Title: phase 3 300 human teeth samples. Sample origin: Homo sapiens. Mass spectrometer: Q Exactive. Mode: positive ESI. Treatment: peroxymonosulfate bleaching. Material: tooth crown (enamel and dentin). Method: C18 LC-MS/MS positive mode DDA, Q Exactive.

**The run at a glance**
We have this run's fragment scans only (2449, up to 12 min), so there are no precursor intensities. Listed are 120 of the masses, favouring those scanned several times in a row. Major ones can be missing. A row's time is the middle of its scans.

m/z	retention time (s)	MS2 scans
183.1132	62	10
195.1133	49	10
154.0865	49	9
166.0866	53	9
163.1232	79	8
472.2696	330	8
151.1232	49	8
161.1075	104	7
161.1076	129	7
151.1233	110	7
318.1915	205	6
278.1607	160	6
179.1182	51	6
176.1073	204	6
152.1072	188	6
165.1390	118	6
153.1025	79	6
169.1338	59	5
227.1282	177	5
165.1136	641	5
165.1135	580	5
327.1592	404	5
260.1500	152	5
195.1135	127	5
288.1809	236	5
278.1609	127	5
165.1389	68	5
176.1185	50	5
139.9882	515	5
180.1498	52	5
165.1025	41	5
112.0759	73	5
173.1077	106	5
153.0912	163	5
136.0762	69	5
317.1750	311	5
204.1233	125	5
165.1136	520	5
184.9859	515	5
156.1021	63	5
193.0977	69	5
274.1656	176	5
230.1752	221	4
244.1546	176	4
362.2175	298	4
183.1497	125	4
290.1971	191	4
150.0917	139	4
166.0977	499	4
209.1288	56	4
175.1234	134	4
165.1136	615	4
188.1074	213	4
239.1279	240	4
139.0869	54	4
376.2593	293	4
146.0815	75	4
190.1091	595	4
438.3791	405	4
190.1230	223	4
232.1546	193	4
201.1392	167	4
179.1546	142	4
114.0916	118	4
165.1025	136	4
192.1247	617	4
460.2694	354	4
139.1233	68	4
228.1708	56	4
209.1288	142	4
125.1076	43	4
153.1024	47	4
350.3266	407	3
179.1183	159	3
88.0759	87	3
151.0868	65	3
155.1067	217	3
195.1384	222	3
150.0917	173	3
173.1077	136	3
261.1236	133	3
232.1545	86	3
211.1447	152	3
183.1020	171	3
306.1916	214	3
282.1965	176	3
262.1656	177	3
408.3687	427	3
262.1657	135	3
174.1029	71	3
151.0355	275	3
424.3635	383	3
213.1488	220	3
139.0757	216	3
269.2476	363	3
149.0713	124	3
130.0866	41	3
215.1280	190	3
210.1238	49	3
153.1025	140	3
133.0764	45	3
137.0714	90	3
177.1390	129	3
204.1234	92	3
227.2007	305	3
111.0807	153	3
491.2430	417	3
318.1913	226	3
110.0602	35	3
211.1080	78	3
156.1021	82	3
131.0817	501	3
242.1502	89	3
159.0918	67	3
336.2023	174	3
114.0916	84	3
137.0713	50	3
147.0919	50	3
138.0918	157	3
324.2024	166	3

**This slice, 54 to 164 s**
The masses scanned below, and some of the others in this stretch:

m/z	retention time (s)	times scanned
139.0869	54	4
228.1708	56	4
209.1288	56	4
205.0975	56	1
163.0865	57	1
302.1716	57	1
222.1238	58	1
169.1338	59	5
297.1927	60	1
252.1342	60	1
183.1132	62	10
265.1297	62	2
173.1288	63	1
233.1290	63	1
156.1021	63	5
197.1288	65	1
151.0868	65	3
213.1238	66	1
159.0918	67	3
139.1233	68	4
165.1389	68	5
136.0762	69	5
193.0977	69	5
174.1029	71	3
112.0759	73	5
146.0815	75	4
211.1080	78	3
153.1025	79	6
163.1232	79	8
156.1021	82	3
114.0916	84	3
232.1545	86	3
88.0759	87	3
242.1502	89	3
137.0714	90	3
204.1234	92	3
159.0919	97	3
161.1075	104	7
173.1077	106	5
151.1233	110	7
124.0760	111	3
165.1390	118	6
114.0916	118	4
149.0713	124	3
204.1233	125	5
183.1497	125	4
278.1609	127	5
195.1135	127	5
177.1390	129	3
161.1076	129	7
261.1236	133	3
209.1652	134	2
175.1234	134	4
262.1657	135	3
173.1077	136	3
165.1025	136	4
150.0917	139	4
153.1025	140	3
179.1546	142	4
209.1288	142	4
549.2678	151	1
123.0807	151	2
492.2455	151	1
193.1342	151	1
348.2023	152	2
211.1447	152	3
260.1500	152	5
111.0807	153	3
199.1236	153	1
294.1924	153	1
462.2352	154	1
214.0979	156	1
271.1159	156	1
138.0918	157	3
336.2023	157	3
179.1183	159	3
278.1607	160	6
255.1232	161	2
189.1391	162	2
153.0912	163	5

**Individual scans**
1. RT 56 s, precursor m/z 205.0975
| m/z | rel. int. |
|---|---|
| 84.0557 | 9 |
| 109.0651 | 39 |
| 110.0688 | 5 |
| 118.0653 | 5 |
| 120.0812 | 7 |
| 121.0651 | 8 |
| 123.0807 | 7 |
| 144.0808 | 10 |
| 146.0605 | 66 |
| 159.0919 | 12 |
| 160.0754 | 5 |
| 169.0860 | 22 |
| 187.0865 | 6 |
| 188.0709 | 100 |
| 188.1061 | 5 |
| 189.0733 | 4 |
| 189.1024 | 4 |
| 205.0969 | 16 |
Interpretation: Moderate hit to Tryptophan, O=C(O)C(N)Cc1c[nH]c2ccccc12; C11H12N2O2 as [M+H]+. The formula is firmer than the structure. Alternative with the same formula: O=C(O)CNCc1c[nH]c2ccccc12. Belongs to Indoles and derivatives.

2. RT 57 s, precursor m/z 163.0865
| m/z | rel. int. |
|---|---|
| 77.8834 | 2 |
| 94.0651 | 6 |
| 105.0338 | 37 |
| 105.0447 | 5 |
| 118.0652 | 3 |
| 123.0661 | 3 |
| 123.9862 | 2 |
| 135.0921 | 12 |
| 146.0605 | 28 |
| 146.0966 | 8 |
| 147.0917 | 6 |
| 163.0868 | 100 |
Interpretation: Ion formula C9H11N2O+; adduct and structure open. Estimated probability 1.00.

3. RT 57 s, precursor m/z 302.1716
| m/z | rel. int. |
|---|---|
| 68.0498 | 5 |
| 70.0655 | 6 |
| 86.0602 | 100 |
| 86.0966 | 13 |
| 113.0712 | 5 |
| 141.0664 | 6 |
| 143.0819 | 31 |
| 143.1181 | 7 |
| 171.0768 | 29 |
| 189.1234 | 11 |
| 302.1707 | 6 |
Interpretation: C13H24N3O5+; most likely C13H23N3O5 as [M+H]+. No structure assigned. Estimated probability 0.98. Class: Carboxylic acids and derivatives.
Structure candidates for C13H23N3O5 [M+H]+, most likely first: CC(C)CC(NC(=O)CNC(=O)C1CC(O)CN1)C(=O)O (in silico) (0.10); CCC(C)C(NC(=O)CNC(=O)C1CC(O)CN1)C(=O)O (in silico) (0.06); something else (0.84)

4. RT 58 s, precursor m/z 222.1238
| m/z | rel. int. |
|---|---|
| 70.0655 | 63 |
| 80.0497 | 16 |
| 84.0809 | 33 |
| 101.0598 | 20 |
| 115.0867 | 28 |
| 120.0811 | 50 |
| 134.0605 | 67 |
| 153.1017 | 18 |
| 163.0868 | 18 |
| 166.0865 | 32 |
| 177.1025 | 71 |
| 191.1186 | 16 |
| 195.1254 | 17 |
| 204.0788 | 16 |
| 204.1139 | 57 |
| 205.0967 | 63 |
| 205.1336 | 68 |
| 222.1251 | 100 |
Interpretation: Appears at about the same time as scan 1, and the two masses fit one molecule, C11H12N2O2, as [M+H]+ there and [M+NH4]+ here. That would make the ion C11H16N3O2+.

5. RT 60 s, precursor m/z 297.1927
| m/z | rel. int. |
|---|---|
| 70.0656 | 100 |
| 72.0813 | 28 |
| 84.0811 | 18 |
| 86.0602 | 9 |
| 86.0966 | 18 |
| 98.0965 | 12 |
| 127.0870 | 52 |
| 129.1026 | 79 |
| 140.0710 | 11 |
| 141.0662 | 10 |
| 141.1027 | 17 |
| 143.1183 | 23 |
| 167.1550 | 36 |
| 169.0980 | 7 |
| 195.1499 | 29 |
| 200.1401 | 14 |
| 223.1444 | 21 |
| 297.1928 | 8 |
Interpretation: C14H25N4O3+; most likely C14H24N4O3 as [M+H]+. No structure assigned. Estimated probability 0.97. Class: Carboxylic acids and derivatives.

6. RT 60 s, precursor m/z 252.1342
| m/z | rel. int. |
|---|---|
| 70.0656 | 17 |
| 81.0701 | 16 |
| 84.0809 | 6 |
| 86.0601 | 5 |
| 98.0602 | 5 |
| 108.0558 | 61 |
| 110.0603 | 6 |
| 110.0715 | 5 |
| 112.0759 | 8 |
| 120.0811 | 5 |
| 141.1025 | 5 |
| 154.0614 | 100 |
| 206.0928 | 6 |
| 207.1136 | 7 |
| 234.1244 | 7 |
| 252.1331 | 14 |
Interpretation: C12H18N3O3+; most likely C12H17N3O3 as [M+H]+. No structure assigned. Estimated probability 0.86.

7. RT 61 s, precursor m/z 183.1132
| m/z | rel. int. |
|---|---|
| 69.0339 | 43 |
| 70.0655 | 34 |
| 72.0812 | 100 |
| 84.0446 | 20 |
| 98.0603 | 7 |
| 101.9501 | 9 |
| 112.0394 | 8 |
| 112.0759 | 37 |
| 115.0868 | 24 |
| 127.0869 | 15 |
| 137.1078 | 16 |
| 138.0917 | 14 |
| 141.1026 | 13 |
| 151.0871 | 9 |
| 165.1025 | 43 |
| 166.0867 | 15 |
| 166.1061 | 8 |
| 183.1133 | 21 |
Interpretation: Ion formula C9H15N2O2+; adduct and structure open. Estimated probability 0.99.

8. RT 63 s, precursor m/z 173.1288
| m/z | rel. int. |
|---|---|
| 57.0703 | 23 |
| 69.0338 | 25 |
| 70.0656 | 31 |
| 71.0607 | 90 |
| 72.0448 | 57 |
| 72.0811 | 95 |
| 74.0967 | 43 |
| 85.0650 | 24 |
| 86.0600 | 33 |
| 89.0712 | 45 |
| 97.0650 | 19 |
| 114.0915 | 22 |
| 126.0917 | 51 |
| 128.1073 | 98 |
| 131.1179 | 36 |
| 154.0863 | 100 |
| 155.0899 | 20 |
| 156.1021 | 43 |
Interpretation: Ion formula C8H17N2O2+; adduct and structure open. Estimated probability 1.00.

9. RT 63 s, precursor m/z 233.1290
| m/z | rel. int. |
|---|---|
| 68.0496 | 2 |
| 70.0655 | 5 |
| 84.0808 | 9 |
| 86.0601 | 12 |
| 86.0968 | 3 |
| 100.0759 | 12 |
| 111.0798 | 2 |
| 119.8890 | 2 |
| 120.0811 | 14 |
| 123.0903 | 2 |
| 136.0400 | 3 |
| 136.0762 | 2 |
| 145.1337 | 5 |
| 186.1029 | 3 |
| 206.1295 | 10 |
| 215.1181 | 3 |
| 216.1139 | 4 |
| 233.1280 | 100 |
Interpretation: C13H17N2O2+; most likely C13H16N2O2 as [M+H]+. No structure assigned. Estimated probability 0.75.

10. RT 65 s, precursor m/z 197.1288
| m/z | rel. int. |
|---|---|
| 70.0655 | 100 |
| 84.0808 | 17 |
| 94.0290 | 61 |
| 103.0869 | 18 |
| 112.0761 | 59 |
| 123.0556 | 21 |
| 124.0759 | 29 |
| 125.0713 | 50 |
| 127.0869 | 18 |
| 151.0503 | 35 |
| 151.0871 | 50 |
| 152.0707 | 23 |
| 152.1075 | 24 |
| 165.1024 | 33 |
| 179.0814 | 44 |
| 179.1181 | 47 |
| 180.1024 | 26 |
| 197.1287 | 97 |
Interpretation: Ion formula C10H17N2O2+; adduct and structure open. Estimated probability 0.97.

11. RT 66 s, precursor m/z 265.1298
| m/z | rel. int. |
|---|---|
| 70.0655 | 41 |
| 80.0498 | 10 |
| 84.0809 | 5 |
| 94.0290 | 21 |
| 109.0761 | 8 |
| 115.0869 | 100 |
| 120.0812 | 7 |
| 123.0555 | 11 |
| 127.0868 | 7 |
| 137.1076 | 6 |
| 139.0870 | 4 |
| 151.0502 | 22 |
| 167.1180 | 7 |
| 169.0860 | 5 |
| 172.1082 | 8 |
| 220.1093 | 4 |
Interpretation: C12H17N4O3+; most likely C12H16N4O3 as [M+H]+. No structure assigned. Estimated probability 0.94.

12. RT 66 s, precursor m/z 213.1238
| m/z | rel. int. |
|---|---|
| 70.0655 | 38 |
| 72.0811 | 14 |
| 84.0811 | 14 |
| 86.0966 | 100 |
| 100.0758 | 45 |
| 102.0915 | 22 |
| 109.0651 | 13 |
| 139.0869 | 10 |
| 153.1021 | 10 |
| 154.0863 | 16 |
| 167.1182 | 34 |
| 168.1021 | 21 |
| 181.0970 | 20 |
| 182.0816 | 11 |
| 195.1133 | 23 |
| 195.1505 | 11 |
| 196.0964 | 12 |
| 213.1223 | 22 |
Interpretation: C10H17N2O3+; most likely C10H16N2O3 as [M+H]+. No structure assigned. Estimated probability 0.90.

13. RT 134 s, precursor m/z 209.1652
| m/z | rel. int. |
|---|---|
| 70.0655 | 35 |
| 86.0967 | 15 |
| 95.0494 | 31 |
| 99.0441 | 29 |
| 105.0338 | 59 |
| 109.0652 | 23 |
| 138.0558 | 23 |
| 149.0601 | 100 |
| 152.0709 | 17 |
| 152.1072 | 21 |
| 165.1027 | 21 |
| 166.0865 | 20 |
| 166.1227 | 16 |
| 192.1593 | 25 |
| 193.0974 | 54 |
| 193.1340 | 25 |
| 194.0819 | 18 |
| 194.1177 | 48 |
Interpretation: Ion formula C12H21N2O+; adduct and structure open. This scan alone may not settle the call. Some main peaks are unassigned, so the spectrum may be mixed.

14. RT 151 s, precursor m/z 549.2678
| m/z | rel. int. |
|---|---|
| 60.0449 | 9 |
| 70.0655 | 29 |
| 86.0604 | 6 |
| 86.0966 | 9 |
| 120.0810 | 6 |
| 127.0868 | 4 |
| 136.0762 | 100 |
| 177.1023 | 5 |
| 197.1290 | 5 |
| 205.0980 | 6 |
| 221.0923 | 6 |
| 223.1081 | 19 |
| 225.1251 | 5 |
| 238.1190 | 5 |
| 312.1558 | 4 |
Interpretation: Tentative composition C25H37N6O8+. The call may need more than this one scan. Estimated probability 0.52.

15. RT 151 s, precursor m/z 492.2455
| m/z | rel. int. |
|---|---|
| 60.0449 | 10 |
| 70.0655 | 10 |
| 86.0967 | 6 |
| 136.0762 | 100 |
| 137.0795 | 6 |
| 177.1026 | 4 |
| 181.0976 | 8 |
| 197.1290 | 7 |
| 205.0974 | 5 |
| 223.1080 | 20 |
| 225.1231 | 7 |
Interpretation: C23H34N5O7+; most likely C23H33N5O7 as [M+H]+. No structure assigned. Estimated probability 0.73.

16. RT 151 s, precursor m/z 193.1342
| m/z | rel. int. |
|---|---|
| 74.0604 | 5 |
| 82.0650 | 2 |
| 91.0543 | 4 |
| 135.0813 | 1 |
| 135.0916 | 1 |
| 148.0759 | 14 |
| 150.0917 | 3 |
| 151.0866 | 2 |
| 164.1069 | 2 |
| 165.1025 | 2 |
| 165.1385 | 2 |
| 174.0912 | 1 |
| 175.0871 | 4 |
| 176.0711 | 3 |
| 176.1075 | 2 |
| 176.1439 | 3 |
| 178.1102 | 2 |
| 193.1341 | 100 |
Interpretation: Tentative composition C11H17N2O+. Estimated probability 0.67.

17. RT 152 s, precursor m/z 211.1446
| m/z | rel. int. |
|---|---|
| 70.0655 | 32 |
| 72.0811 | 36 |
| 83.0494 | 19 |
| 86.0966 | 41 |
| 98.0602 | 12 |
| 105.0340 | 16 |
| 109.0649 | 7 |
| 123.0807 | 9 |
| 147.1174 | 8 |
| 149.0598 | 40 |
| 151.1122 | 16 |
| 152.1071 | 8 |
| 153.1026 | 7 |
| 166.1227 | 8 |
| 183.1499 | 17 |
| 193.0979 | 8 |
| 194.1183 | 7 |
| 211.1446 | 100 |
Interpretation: Tentative composition C11H19N2O2+. Estimated probability 0.81.

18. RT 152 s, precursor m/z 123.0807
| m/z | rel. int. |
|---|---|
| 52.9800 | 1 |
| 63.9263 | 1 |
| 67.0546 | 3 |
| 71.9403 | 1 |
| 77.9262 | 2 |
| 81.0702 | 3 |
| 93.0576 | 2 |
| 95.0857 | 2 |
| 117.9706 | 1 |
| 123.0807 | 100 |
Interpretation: Tentative composition C8H11O+.

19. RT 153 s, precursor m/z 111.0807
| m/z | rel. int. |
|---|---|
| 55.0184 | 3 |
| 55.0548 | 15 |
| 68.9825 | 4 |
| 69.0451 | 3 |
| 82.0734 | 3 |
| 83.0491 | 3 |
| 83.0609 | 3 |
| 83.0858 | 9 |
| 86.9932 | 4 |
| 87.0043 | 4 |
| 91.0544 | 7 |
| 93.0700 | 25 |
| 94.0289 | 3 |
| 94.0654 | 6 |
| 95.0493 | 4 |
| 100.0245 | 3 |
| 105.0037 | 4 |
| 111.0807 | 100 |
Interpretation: C7H11O+; most likely C7H10O as [M+H]+. No structure assigned. Estimated probability 0.77.

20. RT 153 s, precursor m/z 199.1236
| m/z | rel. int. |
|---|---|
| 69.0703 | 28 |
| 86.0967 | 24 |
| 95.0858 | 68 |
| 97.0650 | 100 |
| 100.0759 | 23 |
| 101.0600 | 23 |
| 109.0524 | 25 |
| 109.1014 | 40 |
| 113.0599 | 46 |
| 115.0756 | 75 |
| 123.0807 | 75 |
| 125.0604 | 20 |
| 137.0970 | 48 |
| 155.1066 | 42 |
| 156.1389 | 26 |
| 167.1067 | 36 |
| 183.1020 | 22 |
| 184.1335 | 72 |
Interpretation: Fragments with one fitting formula: 109.1014 C8H13+, 95.0858 C7H11+, 69.0703 C5H9+.

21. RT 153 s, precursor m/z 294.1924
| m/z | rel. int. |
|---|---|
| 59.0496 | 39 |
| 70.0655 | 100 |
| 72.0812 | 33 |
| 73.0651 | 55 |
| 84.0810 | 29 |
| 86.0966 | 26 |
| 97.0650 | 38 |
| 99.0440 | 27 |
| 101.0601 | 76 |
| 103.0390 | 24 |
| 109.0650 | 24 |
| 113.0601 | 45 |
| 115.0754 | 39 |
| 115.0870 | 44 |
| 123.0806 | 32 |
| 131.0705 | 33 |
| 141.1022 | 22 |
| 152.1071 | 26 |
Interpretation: Tentative composition C13H28NO6+. This ion alone may not settle the call. Estimated probability 0.52.

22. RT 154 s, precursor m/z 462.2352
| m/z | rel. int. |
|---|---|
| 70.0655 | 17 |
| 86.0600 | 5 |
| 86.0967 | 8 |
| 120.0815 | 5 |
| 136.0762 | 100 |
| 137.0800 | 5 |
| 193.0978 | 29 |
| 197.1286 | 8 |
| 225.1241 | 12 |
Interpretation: Tentative composition C22H32N5O6+. The call may need more than this one scan. Estimated probability 0.54.

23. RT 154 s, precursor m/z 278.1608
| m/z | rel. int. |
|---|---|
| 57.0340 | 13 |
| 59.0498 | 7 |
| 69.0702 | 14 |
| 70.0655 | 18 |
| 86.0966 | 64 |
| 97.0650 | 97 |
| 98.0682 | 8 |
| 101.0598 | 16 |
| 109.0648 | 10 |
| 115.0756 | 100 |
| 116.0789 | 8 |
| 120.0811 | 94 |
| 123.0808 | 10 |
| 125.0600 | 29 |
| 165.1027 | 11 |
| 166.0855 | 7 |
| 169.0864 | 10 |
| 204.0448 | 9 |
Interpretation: Ion formula C12H24NO6+; adduct and structure open. This scan alone may not settle the call. Estimated probability 0.94.

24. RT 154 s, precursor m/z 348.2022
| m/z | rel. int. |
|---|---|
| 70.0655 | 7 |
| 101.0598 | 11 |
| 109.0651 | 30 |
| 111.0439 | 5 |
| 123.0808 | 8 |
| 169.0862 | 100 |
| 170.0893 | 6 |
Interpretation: C16H30NO7+; most likely C16H26O7 as [M+NH4]+. No structure assigned. Estimated probability 0.80.

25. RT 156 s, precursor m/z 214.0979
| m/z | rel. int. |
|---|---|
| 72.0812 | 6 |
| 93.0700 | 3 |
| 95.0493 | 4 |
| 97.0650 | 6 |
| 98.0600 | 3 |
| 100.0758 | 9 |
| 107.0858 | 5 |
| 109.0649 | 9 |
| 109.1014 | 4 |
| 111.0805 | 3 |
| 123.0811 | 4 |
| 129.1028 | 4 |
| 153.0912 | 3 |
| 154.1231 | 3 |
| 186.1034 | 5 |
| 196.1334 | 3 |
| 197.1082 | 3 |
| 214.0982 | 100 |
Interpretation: Tentative composition C12H12N3O+. This ion alone may not settle the call.

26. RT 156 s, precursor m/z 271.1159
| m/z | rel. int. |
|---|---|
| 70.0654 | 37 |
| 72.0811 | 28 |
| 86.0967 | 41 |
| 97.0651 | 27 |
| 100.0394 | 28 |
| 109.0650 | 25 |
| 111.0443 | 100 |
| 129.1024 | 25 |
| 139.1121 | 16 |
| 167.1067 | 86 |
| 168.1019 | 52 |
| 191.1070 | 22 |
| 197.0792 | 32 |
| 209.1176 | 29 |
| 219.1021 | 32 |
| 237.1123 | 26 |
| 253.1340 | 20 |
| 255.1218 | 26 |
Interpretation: Fragments with one fitting formula: 100.0394 C4H6NO2+, 97.0651 C6H9O+, 86.0967 C5H12N+, 72.0811 C4H10N+, 70.0654 C4H8N+. Commonly read as 86.0967 (leucine or isoleucine immonium), 70.0654 (proline immonium), though other structures fit.

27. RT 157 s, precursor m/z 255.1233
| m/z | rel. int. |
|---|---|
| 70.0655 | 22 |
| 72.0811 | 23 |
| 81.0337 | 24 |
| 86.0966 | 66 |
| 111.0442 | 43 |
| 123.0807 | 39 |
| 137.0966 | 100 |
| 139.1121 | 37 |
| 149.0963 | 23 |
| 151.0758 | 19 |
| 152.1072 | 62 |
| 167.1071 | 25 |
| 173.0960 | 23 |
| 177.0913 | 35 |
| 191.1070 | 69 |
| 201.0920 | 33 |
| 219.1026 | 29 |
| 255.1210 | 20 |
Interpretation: Mass differences fit 2 H2O to 219.1026, 3 H2O to 201.0920, CH2O2 + H2O to 191.1070, C5H8O4 to 123.0807. Fragments with one fitting formula: 152.1072 C9H14NO+, 137.0966 C9H13O+, 123.0807 C8H11O+, 111.0442 C6H7O2+, 86.0966 C5H12N+. Commonly read as 86.0966 (leucine or isoleucine immonium), though other structures fit.

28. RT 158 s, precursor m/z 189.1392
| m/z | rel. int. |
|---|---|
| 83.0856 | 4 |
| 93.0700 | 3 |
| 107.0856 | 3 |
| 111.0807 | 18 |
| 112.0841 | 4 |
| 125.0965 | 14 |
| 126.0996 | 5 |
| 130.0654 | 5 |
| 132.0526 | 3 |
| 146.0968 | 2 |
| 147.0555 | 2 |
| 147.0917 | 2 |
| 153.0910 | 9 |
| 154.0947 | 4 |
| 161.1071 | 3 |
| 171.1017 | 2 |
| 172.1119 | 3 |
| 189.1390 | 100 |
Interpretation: Tentative composition C12H17N2+. This scan alone may not settle the call.

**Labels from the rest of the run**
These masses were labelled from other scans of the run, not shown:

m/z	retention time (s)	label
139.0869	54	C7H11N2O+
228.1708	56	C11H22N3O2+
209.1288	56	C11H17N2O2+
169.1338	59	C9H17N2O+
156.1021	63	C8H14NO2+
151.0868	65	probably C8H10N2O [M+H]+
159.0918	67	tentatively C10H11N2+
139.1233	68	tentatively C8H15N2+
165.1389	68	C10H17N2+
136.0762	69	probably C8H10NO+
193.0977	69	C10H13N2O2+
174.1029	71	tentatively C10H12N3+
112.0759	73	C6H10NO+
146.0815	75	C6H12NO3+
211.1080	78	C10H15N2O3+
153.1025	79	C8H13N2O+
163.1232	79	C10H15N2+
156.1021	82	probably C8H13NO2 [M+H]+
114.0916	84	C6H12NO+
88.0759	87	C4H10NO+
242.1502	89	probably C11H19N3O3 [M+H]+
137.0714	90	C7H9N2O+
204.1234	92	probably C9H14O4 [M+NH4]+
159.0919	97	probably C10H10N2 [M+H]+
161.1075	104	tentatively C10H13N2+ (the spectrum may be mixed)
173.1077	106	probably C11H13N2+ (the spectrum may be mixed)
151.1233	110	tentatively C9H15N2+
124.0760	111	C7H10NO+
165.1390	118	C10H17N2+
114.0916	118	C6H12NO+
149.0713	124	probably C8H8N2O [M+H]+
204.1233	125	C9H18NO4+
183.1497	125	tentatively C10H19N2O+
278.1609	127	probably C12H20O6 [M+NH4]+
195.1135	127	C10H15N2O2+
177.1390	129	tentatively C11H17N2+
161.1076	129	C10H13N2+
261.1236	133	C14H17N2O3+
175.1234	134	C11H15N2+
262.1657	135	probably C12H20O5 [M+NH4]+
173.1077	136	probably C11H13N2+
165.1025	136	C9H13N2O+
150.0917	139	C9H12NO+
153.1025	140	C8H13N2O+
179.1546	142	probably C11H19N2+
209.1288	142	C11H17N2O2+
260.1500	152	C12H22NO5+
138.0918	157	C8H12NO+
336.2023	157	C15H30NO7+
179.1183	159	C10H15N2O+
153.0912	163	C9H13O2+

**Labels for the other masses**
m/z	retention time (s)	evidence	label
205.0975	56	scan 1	tentatively Tryptophan or an isomer, C11H12N2O2 [M+H]+
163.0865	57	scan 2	C9H11N2O+
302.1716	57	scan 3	probably C13H23N3O5 [M+H]+
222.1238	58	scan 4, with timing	probably [M+NH4]+ of the molecule that gives 205.0975 (tentatively Tryptophan or an isomer)
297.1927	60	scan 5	probably C14H24N4O3 [M+H]+
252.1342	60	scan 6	probably C12H17N3O3 [M+H]+
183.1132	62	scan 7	C9H15N2O2+
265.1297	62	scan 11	probably C12H16N4O3 [M+H]+
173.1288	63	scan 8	C8H17N2O2+
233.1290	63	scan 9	probably C13H16N2O2 [M+H]+
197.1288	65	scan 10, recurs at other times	C10H17N2O2+ (perhaps background, or a peak's tail)
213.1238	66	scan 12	probably C10H16N2O3 [M+H]+
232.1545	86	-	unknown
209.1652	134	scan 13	probably C12H21N2O+ (the spectrum may be mixed)
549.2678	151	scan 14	tentatively C25H37N6O8+
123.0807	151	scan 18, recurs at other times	tentatively C8H11O+ (perhaps background, or a peak's tail)
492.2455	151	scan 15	probably C23H33N5O7 [M+H]+
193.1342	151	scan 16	tentatively C11H17N2O+
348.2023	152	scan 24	probably C16H26O7 [M+NH4]+
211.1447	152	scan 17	tentatively C11H19N2O2+
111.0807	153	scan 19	probably C7H10O [M+H]+
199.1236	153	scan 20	unknown
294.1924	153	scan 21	tentatively C13H28NO6+
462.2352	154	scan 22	tentatively C22H32N5O6+
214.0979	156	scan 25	tentatively C12H12N3O+
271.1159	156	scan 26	unknown
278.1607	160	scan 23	probably C12H24NO6+
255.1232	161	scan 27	unknown
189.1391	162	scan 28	tentatively C12H17N2+

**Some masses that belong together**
- At 56 s, 2 masses probably come from one molecule, tentatively Tryptophan or an isomer (C11H12N2O2): 205.0975 [M+H]+ and 222.1238 [M+NH4]+.